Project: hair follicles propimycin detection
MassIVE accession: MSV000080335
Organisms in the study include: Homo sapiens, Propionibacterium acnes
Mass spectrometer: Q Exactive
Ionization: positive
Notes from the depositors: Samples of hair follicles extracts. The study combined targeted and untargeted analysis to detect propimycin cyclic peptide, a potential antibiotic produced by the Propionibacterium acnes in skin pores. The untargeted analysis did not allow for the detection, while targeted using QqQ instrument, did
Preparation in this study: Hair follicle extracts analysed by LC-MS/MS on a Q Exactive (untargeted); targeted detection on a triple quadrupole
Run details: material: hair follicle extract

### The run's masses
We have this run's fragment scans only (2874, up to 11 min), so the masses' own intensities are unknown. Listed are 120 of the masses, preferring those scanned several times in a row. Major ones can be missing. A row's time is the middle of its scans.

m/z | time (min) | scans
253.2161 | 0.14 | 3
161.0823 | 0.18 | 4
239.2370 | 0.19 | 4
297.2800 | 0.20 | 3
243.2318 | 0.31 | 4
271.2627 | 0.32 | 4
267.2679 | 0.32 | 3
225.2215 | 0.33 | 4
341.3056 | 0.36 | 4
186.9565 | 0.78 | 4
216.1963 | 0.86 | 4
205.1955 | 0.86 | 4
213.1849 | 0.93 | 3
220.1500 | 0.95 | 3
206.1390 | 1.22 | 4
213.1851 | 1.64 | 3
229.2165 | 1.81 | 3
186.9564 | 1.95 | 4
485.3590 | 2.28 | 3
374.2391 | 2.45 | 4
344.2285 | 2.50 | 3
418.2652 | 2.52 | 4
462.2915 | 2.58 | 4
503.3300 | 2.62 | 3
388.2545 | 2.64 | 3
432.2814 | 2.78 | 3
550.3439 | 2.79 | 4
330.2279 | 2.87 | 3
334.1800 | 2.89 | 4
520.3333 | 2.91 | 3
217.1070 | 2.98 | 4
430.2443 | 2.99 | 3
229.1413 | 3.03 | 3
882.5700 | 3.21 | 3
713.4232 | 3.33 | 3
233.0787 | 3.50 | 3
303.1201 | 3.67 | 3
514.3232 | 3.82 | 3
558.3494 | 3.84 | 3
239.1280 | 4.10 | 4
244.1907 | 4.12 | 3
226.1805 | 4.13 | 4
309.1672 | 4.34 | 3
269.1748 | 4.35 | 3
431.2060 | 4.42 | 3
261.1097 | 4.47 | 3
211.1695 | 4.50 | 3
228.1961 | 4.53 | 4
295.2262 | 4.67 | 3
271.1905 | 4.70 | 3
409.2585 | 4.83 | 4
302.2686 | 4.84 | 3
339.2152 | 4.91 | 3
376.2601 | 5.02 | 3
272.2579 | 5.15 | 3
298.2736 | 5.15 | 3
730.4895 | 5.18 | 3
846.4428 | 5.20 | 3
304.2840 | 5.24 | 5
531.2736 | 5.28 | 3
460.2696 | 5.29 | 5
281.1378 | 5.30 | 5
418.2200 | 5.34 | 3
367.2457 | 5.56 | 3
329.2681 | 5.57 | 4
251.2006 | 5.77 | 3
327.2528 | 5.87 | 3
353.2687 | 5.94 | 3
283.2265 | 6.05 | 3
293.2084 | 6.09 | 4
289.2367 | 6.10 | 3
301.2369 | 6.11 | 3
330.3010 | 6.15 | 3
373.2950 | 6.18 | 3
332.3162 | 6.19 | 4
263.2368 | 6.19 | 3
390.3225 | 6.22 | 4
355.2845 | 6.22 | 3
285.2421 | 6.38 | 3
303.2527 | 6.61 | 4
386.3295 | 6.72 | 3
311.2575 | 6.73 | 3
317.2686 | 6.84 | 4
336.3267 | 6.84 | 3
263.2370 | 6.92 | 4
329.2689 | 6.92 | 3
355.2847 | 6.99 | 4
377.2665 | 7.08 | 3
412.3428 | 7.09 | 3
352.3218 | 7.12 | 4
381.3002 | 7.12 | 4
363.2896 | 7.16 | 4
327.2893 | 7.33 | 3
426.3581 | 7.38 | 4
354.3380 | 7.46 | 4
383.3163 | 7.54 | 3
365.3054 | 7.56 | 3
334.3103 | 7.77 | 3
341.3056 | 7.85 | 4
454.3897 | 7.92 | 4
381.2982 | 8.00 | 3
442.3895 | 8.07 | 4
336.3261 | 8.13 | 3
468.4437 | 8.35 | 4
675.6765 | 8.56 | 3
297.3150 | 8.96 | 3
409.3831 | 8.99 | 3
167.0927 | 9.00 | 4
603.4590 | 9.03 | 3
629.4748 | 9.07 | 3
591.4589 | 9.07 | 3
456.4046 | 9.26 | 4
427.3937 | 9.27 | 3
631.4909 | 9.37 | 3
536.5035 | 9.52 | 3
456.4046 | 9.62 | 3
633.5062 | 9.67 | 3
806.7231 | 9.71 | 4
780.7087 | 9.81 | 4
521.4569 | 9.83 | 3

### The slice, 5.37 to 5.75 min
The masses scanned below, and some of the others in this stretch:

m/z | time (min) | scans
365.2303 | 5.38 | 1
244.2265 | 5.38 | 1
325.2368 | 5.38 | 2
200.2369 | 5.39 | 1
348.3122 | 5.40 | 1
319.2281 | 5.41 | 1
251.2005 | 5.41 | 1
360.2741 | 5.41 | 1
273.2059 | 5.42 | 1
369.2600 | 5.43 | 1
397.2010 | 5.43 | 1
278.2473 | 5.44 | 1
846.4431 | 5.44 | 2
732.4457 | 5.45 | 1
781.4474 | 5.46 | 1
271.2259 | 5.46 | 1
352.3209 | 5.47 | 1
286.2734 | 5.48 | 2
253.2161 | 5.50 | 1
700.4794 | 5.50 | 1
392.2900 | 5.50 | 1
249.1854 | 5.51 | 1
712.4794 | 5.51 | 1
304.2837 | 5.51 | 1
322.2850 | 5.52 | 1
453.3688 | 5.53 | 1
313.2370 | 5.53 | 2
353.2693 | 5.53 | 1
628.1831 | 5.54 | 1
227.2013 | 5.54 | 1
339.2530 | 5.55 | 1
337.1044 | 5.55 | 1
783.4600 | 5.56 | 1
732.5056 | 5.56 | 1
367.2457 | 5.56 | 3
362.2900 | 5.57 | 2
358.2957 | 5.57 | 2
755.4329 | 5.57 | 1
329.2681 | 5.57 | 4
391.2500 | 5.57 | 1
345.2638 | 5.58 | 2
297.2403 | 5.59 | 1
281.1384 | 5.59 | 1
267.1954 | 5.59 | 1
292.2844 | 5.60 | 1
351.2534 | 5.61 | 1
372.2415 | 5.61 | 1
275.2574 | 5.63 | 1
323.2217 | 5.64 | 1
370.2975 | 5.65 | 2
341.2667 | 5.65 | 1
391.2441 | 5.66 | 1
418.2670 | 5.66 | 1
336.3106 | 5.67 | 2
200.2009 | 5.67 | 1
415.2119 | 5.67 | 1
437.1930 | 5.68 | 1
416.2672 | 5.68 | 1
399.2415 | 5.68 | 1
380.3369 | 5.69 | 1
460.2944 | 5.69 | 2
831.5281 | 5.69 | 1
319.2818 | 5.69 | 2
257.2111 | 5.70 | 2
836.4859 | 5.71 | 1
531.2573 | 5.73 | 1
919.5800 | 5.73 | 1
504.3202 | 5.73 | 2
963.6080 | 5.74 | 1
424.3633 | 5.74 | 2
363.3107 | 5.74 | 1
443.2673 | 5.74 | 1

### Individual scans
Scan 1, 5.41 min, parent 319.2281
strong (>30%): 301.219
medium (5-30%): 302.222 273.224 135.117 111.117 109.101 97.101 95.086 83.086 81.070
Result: Mass differences fit H2O to 301.219. By mass alone: 111.117 C8H15+, 109.101 C8H13+, 97.101 C7H13+, 95.086 C7H11+, 83.086 C6H11+, 81.070 C6H9+. No formula scored well. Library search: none.

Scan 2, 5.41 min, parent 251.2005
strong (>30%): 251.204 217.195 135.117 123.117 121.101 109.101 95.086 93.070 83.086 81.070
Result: Ion formula C16H27O2+; adduct and structure open.
Peak formulas, by exact mass:
m/z 81.070 C6H9+ (loss of C10H18O2)
m/z 83.086 C6H11+ (loss of C10H16O2)
m/z 93.070 C7H9+ (loss of C9H18O2)
m/z 95.086 C7H11+ (loss of C9H16O2)
m/z 109.101 C8H13+ (loss of C8H14O2)

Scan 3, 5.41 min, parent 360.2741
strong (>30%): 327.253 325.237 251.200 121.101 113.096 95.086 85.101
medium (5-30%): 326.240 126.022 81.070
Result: A weak lead: MG 16:2;O, C19H34O5, [M+NH4]+.
Peak formulas, by exact mass:
m/z 81.070 C6H9+
m/z 85.101 C6H13+
m/z 95.086 C7H11+
m/z 113.096 C7H13O+
m/z 251.200 C16H27O2+
m/z 325.237 C19H33O4+ (loss of H2O + NH3)

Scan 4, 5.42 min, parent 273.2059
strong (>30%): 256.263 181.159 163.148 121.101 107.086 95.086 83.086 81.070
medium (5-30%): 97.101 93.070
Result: Ion formula C15H29O4+; adduct and structure open.
Peak formulas, by exact mass:
m/z 81.070 C6H9+ (loss of C9H20O4)
m/z 83.086 C6H11+ (loss of C9H18O4)
m/z 93.070 C7H9+
m/z 95.086 C7H11+ (loss of C8H18O4)
m/z 97.101 C7H13+ (loss of C8H16O4)
m/z 107.086 C8H11+
m/z 163.148 C12H19+
m/z 181.159 C12H21O+ (loss of C3H8O3)

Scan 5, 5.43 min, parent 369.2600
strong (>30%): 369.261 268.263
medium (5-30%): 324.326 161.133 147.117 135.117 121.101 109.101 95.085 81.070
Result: By mass alone: 161.133 C12H17+, 147.117 C11H15+, 109.101 C8H13+, 95.085 C7H11+, 81.070 C6H9+. No formula scored well. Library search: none.

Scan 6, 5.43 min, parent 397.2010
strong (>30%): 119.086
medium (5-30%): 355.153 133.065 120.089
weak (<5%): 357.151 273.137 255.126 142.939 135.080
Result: Ion formula C24H29O5+; adduct and structure open.
Candidates for C24H30O6 [M+H-H2O]+, with the chance of each:
Dimethyldibenzylidene sorbitol, Cc1ccc(C2OC3COC(c4ccc(C)c(C)c4)OC3C(C(O)CO)O2)cc1C (21%)
Cc1ccc(C)c(C2OC3COC(c4cc(C)ccc4C)OC3C(C(O)CO)O2)c1 (7%)
something else (72%)
Peak formulas, by exact mass:
m/z 119.086 C9H11+
m/z 133.065 C9H9O+
m/z 355.153 C21H23O5+ (loss of C3H6)

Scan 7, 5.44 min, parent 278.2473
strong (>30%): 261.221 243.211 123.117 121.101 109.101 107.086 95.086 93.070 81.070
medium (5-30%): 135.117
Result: Ion formula C18H32NO+; adduct and structure open.
Peak formulas, by exact mass:
m/z 81.070 C6H9+ (loss of C12H23NO)
m/z 93.070 C7H9+ (loss of C11H23NO)
m/z 95.086 C7H11+ (loss of C11H21NO)
m/z 107.086 C8H11+ (loss of C10H21NO)
m/z 109.101 C8H13+ (loss of C10H19NO)
m/z 243.211 C18H27+ (loss of H2O + NH3)
m/z 261.221 C18H29O+ (loss of NH3)

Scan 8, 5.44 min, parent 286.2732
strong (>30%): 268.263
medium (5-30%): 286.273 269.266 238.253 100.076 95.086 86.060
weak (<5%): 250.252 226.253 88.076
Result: Ion formula C17H36NO2+; adduct and structure open. Class: Organooxygen compounds.
Peak formulas, by exact mass:
m/z 86.060 C4H8NO+
m/z 88.076 C4H10NO+ (loss of C13H26O)
m/z 95.086 C7H11+
m/z 100.076 C5H10NO+ (loss of C12H26O)
m/z 226.253 C15H32N+ (loss of C2H4O2)
m/z 238.253 C16H32N+ (loss of CH4O2)
m/z 250.252 C17H32N+ (loss of 2 H2O)
m/z 268.263 C17H34NO+ (loss of H2O)
m/z 286.273 C17H36NO2+ precursor

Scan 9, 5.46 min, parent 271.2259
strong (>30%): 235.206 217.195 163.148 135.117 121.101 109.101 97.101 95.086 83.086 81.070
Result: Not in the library, but it fragments like 8-hydroxy-8-(3-octyloxiran-2-yl)octanoic acid (CCCCCCCCC1OC1C(O)CCCCCCC(=O)O) offset by -44.0262 = -C2H4O. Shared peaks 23, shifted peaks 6. That gives C16H30O3 ([M+H]+). The scaffold is a hypothesis.
Peak formulas, by exact mass:
m/z 81.070 C6H9+ (loss of C10H22O3)
m/z 83.086 C6H11+ (loss of C10H20O3)
m/z 95.086 C7H11+ (loss of C9H20O3)
m/z 97.101 C7H13+ (loss of C9H18O3)
m/z 109.101 C8H13+ (loss of C8H18O3)
m/z 217.195 C16H25+ (loss of 3 H2O)
m/z 235.206 C16H27O+ (loss of 2 H2O)

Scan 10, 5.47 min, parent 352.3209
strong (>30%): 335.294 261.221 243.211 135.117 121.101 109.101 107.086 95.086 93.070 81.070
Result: A weak lead: FA 22:3, C22H38O2, [M+NH4]+.
Peak formulas, by exact mass:
m/z 81.070 C6H9+
m/z 93.070 C7H9+
m/z 95.086 C7H11+
m/z 107.086 C8H11+
m/z 109.101 C8H13+
m/z 335.294 C22H39O2+ (loss of NH3)

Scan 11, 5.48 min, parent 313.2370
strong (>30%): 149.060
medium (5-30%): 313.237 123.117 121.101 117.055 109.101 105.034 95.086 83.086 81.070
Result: Ion formula C18H33O4+; adduct and structure open.
Peak formulas, by exact mass:
m/z 81.070 C6H9+
m/z 83.086 C6H11+
m/z 95.086 C7H11+
m/z 105.034 C7H5O+
m/z 109.101 C8H13+
m/z 117.055 C5H9O3+ (loss of C13H24O)
m/z 149.060 C9H9O2+
m/z 313.237 C18H33O4+ precursor

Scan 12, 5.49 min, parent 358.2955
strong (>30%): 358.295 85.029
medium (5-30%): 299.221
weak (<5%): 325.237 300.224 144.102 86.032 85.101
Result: Lipid: CAR 13:0 (C20H39NO4, [M+H]+).
Peak formulas, by exact mass:
m/z 85.029 C4H5O2+
m/z 299.221 C17H31O4+ (loss of C3H9N)
m/z 358.295 C20H40NO4+ precursor

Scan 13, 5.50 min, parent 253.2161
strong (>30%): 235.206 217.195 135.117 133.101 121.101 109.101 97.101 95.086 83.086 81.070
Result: Ion formula C16H29O2+; adduct and structure open. Class: Fatty Acyls.
Peak formulas, by exact mass:
m/z 81.070 C6H9+ (loss of C10H20O2)
m/z 83.086 C6H11+ (loss of C10H18O2)
m/z 95.086 C7H11+ (loss of C9H18O2)
m/z 97.101 C7H13+ (loss of C9H16O2)
m/z 109.101 C8H13+ (loss of C8H16O2)
m/z 133.101 C10H13+
m/z 217.195 C16H25+ (loss of 2 H2O)
m/z 235.206 C16H27O+ (loss of H2O)

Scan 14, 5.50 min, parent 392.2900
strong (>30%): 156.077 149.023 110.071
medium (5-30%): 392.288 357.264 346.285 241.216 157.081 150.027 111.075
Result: Ion formula probably C22H38N3O3+.
Peak formulas, by exact mass:
m/z 110.071 C5H8N3+
m/z 149.023 C8H5O3+
m/z 156.077 C6H10N3O2+
m/z 241.216 C15H29O2+ (loss of C7H9N3O)
m/z 346.285 C21H36N3O+ (loss of CH2O2)
m/z 392.288 C22H38N3O3+ precursor

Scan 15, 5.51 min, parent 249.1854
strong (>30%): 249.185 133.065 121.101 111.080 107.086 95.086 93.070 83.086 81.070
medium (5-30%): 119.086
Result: Ion formula C16H25O2+; adduct and structure open.
Peak formulas, by exact mass:
m/z 81.070 C6H9+ (loss of C10H16O2)
m/z 83.086 C6H11+ (loss of C10H14O2)
m/z 93.070 C7H9+ (loss of C9H16O2)
m/z 95.086 C7H11+ (loss of C9H14O2)
m/z 107.086 C8H11+ (loss of C8H14O2)
m/z 111.080 C7H11O+ (loss of C9H14O)
m/z 119.086 C9H11+ (loss of C7H14O2)
m/z 133.065 C9H9O+ (loss of C7H16O)
m/z 249.185 C16H25O2+ precursor

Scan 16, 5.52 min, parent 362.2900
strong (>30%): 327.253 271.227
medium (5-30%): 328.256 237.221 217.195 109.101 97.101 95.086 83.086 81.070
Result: A weak lead: MG 16:1;O, C19H36O5, [M+NH4]+.
Peak formulas, by exact mass:
m/z 81.070 C6H9+
m/z 83.086 C6H11+
m/z 95.086 C7H11+
m/z 97.101 C7H13+
m/z 109.101 C8H13+
m/z 217.195 C16H25+
m/z 237.221 C16H29O+
m/z 271.227 C16H31O3+ (loss of C3H9NO2)
m/z 327.253 C19H35O4+ (loss of H2O + NH3)

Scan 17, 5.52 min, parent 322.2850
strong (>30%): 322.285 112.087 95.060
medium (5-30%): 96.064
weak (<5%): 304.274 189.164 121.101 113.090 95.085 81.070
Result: C19H36N3O+; most likely C19H35N3O as [M+H]+. No structure assigned. Class: Fatty Acyls.
Candidates for C19H35N3O [M+H]+, with the chance of each:
histamine-C14:0, CCCCCCCCCCCCCC(=O)NCCc1ncc[nH]1 (17%)
something else (83%)
Peak formulas, by exact mass:
m/z 95.060 C5H7N2+
m/z 112.087 C5H10N3+
m/z 304.274 C19H34N3+ (loss of H2O)
m/z 322.285 C19H36N3O+ precursor

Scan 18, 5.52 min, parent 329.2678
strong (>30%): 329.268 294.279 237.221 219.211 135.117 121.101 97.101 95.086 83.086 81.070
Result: C19H37O4+; most likely C19H36O4 as [M+H]+. No structure assigned. Class: Glycerolipids.
Peak formulas, by exact mass:
m/z 81.070 C6H9+
m/z 83.086 C6H11+
m/z 95.086 C7H11+
m/z 97.101 C7H13+
m/z 219.211 C16H27+
m/z 237.221 C16H29O+ (loss of C3H8O3)
m/z 329.268 C19H37O4+ precursor

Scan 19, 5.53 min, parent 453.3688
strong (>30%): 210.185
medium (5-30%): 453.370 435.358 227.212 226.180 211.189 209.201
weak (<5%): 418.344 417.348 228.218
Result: Ion formula probably C26H49N2O4+.
Peak formulas, by exact mass:
m/z 209.201 C13H25N2+
m/z 210.185 C13H24NO+
m/z 226.180 C13H24NO2+
m/z 227.212 C13H27N2O+
m/z 417.348 C26H45N2O2+ (loss of 2 H2O)
m/z 435.358 C26H47N2O3+ (loss of H2O)
m/z 453.370 C26H49N2O4+ precursor

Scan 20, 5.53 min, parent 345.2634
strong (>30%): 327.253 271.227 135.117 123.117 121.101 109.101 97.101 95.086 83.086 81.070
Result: Elutes with scan 16, and the two masses fit one molecule, C19H36O5, as [M+NH4]+ there and [M+H]+ here. That would make the ion C19H37O5+.
Peak formulas, by exact mass:
m/z 81.070 C6H9+
m/z 83.086 C6H11+
m/z 95.086 C7H11+
m/z 97.101 C7H13+
m/z 109.101 C8H13+
m/z 271.227 C16H31O3+ (loss of C3H6O2)
m/z 327.253 C19H35O4+ (loss of H2O)

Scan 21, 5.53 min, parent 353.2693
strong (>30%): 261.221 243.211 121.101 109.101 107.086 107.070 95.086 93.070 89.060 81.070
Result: [M+H]+ of MG 18:3, C21H36O4.
Peak formulas, by exact mass:
m/z 81.070 C6H9+
m/z 93.070 C7H9+
m/z 95.086 C7H11+
m/z 107.070 C4H11O3+
m/z 107.086 C8H11+
m/z 109.101 C8H13+
m/z 243.211 C18H27+
m/z 261.221 C18H29O+ (loss of C3H8O3)

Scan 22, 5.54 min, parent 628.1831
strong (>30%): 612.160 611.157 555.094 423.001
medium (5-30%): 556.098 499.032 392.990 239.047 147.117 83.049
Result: Mass differences fit NH3 to 611.157. By mass alone: 147.117 C11H15+, 83.049 C5H7O+. No formula scored well. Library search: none.

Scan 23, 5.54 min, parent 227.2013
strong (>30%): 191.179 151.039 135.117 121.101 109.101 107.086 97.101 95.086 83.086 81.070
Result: C14H27O2+; most likely C14H26O2 as [M+H]+. No structure assigned. Class: Fatty Acyls.
Peak formulas, by exact mass:
m/z 81.070 C6H9+ (loss of C8H18O2)
m/z 83.086 C6H11+ (loss of C8H16O2)
m/z 95.086 C7H11+ (loss of C7H16O2)
m/z 97.101 C7H13+ (loss of C7H14O2)
m/z 107.086 C8H11+
m/z 109.101 C8H13+ (loss of C6H14O2)
m/z 191.179 C14H23+ (loss of 2 H2O)

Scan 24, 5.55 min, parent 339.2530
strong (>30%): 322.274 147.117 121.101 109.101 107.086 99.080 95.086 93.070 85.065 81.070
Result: Candidate ion formulas, none certain: C20H35O4+ 0.78. Top candidate: [M+H]+ of C20H34O4. If C20H35O4+: peaks explained: 147.117 C11H15+, 109.101 C8H13+, 107.086 C8H11+, 99.080 C6H11O+, 95.086 C7H11+, 93.070 C7H9+, 85.065 C5H9O+, 81.070 C6H9+. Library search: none.

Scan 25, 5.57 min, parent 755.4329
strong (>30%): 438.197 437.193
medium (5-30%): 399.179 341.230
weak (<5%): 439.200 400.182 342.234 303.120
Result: Candidate ion formulas, none certain: C38H63N2O13+ 0.10. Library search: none.

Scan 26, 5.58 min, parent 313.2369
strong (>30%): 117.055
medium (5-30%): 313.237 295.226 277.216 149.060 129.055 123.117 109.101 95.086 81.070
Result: Ion formula C18H33O4+; adduct and structure open.
Peak formulas, by exact mass:
m/z 81.070 C6H9+
m/z 95.086 C7H11+
m/z 109.101 C8H13+
m/z 117.055 C5H9O3+ (loss of C13H24O)
m/z 129.055 C6H9O3+ (loss of C12H24O)
m/z 149.060 C9H9O2+
m/z 277.216 C18H29O2+ (loss of 2 H2O)
m/z 295.226 C18H31O3+ (loss of H2O)
m/z 313.237 C18H33O4+ precursor

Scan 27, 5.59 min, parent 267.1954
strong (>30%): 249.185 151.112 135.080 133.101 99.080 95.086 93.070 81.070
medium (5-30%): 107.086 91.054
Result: Ion formula C16H27O3+; adduct and structure open.
Peak formulas, by exact mass:
m/z 81.070 C6H9+ (loss of C10H18O3)
m/z 91.054 C7H7+ (loss of C9H20O3)
m/z 93.070 C7H9+ (loss of C9H18O3)
m/z 95.086 C7H11+ (loss of C9H16O3)
m/z 99.080 C6H11O+ (loss of C10H16O2)
m/z 107.086 C8H11+ (loss of C8H16O3)
m/z 133.101 C10H13+ (loss of C6H14O3)
m/z 135.080 C9H11O+ (loss of C7H16O2)
m/z 151.112 C10H15O+ (loss of C6H12O2)
m/z 249.185 C16H25O2+ (loss of H2O)

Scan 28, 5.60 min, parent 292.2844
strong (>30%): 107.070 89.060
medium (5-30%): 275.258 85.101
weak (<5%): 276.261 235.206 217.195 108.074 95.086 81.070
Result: Ion formula C16H38NO3+; adduct and structure open. Class: Organooxygen compounds.
Candidates for C16H34O3 [M+NH4]+, with the chance of each:
2-(2-dodecoxyethoxy)ethanol, CCCCCCCCCCCCOCCOCCO (32%)
2-[2-(10-methylundecoxy)ethoxy]ethanol, CC(C)CCCCCCCCCOCCOCCO (4%)
2-[2-(9-methylundecoxy)ethoxy]ethanol, CCC(C)CCCCCCCCOCCOCCO (3%)
something else (61%)
Peak formulas, by exact mass:
m/z 85.101 C6H13+
m/z 95.086 C7H11+
m/z 107.070 C4H11O3+ (loss of C12H27N)
m/z 275.258 C16H35O3+ (loss of NH3)

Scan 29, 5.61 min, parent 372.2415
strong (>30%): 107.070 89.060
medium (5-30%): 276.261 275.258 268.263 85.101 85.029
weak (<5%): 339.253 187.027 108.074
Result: [M+NH4]+ of C16H34O6S; probably 2-(2-dodecoxyethoxy)ethyl hydrogen sulfate, CCCCCCCCCCCCOCCOCCOS(=O)(=O)O or a near isomer. Class: Organic sulfuric acids and derivatives.
Peak formulas, by exact mass:
m/z 85.029 C4H5O2+
m/z 85.101 C6H13+
m/z 89.060 C4H9O2+
m/z 107.070 C4H11O3+
m/z 275.258 C16H35O3+ (loss of H3NO3S)

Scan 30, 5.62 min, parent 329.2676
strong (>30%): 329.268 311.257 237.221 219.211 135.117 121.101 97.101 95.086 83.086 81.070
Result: Ion formula C19H37O4+; adduct and structure open. Class: Glycerolipids.
Peak formulas, by exact mass:
m/z 81.070 C6H9+
m/z 83.086 C6H11+
m/z 95.086 C7H11+
m/z 97.101 C7H13+
m/z 219.211 C16H27+
m/z 237.221 C16H29O+ (loss of C3H8O3)
m/z 311.257 C19H35O3+ (loss of H2O)
m/z 329.268 C19H37O4+ precursor

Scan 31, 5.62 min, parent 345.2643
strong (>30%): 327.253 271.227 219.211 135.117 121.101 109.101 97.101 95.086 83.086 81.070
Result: Comes out with scan 16, and together they fit one molecule, C19H36O5, as [M+NH4]+ there and [M+H]+ here. So this ion is probably C19H37O5+.
Peak formulas, by exact mass:
m/z 81.070 C6H9+
m/z 83.086 C6H11+
m/z 95.086 C7H11+
m/z 97.101 C7H13+
m/z 109.101 C8H13+
m/z 219.211 C16H27+
m/z 271.227 C16H31O3+ (loss of C3H6O2)
m/z 327.253 C19H35O4+ (loss of H2O)

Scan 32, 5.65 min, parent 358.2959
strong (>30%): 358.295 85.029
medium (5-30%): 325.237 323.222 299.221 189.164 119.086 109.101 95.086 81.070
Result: [M+H]+ of CAR 13:0, C20H39NO4 (rule-based lipid annotation).
Peak formulas, by exact mass:
m/z 81.070 C6H9+
m/z 85.029 C4H5O2+
m/z 95.086 C7H11+
m/z 109.101 C8H13+
m/z 119.086 C9H11+
m/z 189.164 C14H21+
m/z 299.221 C17H31O4+ (loss of C3H9N)
m/z 358.295 C20H40NO4+ precursor

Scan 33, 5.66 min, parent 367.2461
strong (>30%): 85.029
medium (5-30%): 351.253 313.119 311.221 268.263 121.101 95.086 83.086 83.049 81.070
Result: Comes out with scan 16, and together they fit one molecule, C19H36O5, as [M+NH4]+ there and [M+Na]+ here. So this ion is probably C19H36NaO5+.
Peak formulas, by exact mass:
m/z 81.070 C6H9+
m/z 83.049 C5H7O+
m/z 83.086 C6H11+
m/z 85.029 C4H5O2+
m/z 95.086 C7H11+

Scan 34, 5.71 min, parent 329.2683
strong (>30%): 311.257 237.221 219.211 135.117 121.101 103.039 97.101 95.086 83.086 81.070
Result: C19H37O4+; most likely C19H36O4 as [M+H]+. No structure assigned.
Peak formulas, by exact mass:
m/z 81.070 C6H9+
m/z 83.086 C6H11+
m/z 95.086 C7H11+
m/z 97.101 C7H13+
m/z 103.039 C4H7O3+
m/z 219.211 C16H27+
m/z 237.221 C16H29O+ (loss of C3H8O3)
m/z 311.257 C19H35O3+ (loss of H2O)

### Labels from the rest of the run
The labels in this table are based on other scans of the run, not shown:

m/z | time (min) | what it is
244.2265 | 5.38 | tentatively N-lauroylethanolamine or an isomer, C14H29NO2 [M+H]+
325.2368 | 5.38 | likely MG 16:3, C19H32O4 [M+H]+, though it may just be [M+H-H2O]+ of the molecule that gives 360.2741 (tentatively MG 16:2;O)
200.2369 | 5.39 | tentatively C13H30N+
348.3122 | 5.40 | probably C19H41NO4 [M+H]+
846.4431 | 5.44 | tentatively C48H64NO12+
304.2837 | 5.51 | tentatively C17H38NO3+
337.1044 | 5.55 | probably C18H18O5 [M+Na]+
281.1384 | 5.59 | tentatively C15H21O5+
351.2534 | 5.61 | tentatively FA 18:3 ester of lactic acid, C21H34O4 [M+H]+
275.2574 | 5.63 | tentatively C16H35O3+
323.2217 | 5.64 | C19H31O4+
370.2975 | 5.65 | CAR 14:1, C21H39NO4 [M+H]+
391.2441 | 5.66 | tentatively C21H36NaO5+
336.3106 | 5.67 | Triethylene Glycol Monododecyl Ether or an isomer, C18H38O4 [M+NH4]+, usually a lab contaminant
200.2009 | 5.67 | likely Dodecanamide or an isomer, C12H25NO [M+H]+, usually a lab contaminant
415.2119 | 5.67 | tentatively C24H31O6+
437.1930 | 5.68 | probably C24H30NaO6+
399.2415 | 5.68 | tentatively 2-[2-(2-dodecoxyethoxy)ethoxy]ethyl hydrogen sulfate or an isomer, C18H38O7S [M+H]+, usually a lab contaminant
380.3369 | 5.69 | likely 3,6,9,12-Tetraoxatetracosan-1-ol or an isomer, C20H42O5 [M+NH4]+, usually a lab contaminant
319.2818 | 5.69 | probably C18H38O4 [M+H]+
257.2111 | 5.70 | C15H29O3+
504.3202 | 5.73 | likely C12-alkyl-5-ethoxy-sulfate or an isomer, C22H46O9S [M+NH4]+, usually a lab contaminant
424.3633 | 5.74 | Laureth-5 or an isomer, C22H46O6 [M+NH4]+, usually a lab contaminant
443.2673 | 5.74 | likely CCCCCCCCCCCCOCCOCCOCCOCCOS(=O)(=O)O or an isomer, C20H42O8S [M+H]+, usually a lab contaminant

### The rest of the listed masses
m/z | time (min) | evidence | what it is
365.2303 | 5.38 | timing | probably [M+Na]+ of the molecule that gives 360.2741 (tentatively MG 16:2;O)
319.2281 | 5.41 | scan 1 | no label
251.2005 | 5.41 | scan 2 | C16H27O2+
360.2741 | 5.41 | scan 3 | tentatively MG 16:2;O, C19H34O5 [M+NH4]+
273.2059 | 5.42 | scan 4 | C15H29O4+
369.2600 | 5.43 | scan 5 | no label
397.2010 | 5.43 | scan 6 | C24H29O5+
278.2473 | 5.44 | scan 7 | C18H32NO+
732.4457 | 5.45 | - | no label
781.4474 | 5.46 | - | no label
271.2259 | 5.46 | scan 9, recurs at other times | probably C16H30O3 [M+H]+ (perhaps background, or a peak's tail)
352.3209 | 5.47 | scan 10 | tentatively FA 22:3, C22H38O2 [M+NH4]+
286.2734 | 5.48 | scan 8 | C17H36NO2+
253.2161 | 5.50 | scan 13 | C16H29O2+
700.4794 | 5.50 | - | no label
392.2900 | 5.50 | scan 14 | tentatively C22H38N3O3+
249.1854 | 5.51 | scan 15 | C16H25O2+
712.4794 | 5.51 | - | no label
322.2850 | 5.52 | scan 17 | probably C19H35N3O [M+H]+
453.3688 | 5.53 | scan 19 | tentatively C26H49N2O4+
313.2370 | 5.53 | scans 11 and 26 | C18H33O4+
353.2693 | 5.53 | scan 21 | MG 18:3, C21H36O4 [M+H]+
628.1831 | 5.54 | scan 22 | no label
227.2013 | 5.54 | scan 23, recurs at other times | probably C14H26O2 [M+H]+ (perhaps background, or a peak's tail)
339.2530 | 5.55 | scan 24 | no label
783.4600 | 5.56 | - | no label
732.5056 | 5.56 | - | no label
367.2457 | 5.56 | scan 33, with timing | probably [M+Na]+ of the molecule that gives 362.2900 (tentatively MG 16:1;O)
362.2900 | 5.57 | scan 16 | tentatively MG 16:1;O, C19H36O5 [M+NH4]+
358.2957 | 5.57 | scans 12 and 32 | CAR 13:0, C20H39NO4 [M+H]+
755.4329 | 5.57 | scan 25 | no label
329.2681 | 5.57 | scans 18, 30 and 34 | probably C19H36O4 [M+H]+
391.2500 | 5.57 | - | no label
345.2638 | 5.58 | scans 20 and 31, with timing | probably [M+H]+ of the molecule that gives 362.2900 (tentatively MG 16:1;O)
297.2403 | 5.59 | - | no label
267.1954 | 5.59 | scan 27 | C16H27O3+
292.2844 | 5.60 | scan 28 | C16H38NO3+, in a PEG-type series, so probably a contaminant
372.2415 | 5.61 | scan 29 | likely 2-(2-dodecoxyethoxy)ethyl hydrogen sulfate or an isomer, C16H34O6S [M+NH4]+, usually a lab contaminant
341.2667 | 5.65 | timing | probably [M+Na]+ of the molecule that gives 336.3106 (Triethylene Glycol Monododecyl Ether or an isomer), usually a lab contaminant
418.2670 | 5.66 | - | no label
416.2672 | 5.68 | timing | probably [M+NH4]+ of the molecule that gives 399.2415 (C18H38O7S), usually a lab contaminant
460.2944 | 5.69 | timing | probably [M+NH4]+ of the molecule that gives 443.2673 (likely CCCCCCCCCCCCOCCOCCOCCOCCOS(=O)(=O)O or an isomer), usually a lab contaminant
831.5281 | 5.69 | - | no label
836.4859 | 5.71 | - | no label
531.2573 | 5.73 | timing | probably [M+2Na-H]+ of the molecule that gives 504.3202 (likely C12-alkyl-5-ethoxy-sulfate or an isomer), usually a lab contaminant
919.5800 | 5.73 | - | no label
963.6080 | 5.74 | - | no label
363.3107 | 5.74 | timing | probably [M+H]+ of the molecule that gives 380.3369 (likely 3,6,9,12-Tetraoxatetracosan-1-ol or an isomer), usually a lab contaminant

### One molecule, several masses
- At 5.41 min, 2 masses probably come from one molecule, tentatively MG 16:2;O (C19H34O5): 360.2741 [M+NH4]+ and 365.2303 [M+Na]+.
- At 5.57 min, 3 masses probably come from one molecule, tentatively MG 16:1;O (C19H36O5): 362.2900 [M+NH4]+, 345.2638 [M+H]+ and 367.2457 [M+Na]+.
- At 5.67 min, 2 masses probably come from one molecule, Triethylene Glycol Monododecyl Ether or an isomer (C18H38O4), usually a lab contaminant: 336.3106 [M+NH4]+ and 341.2667 [M+Na]+.
- At 5.68 min, 2 masses probably come from one molecule, tentatively 2-[2-(2-dodecoxyethoxy)ethoxy]ethyl hydrogen sulfate or an isomer (C18H38O7S), usually a lab contaminant: 399.2415 [M+H]+ and 416.2672 [M+NH4]+.
- At 5.69 min, 2 masses probably come from one molecule, likely 3,6,9,12-Tetraoxatetracosan-1-ol or an isomer (C20H42O5), usually a lab contaminant: 380.3369 [M+NH4]+ and 363.3107 [M+H]+.
- At 5.73 min, 2 masses probably come from one molecule, likely C12-alkyl-5-ethoxy-sulfate or an isomer (C22H46O9S), usually a lab contaminant: 504.3202 [M+NH4]+ and 531.2573 [M+2Na-H]+.
- At 5.74 min, 2 masses probably come from one molecule, likely CCCCCCCCCCCCOCCOCCOCCOCCOS(=O)(=O)O or an isomer (C20H42O8S), usually a lab contaminant: 443.2673 [M+H]+ and 460.2944 [M+NH4]+.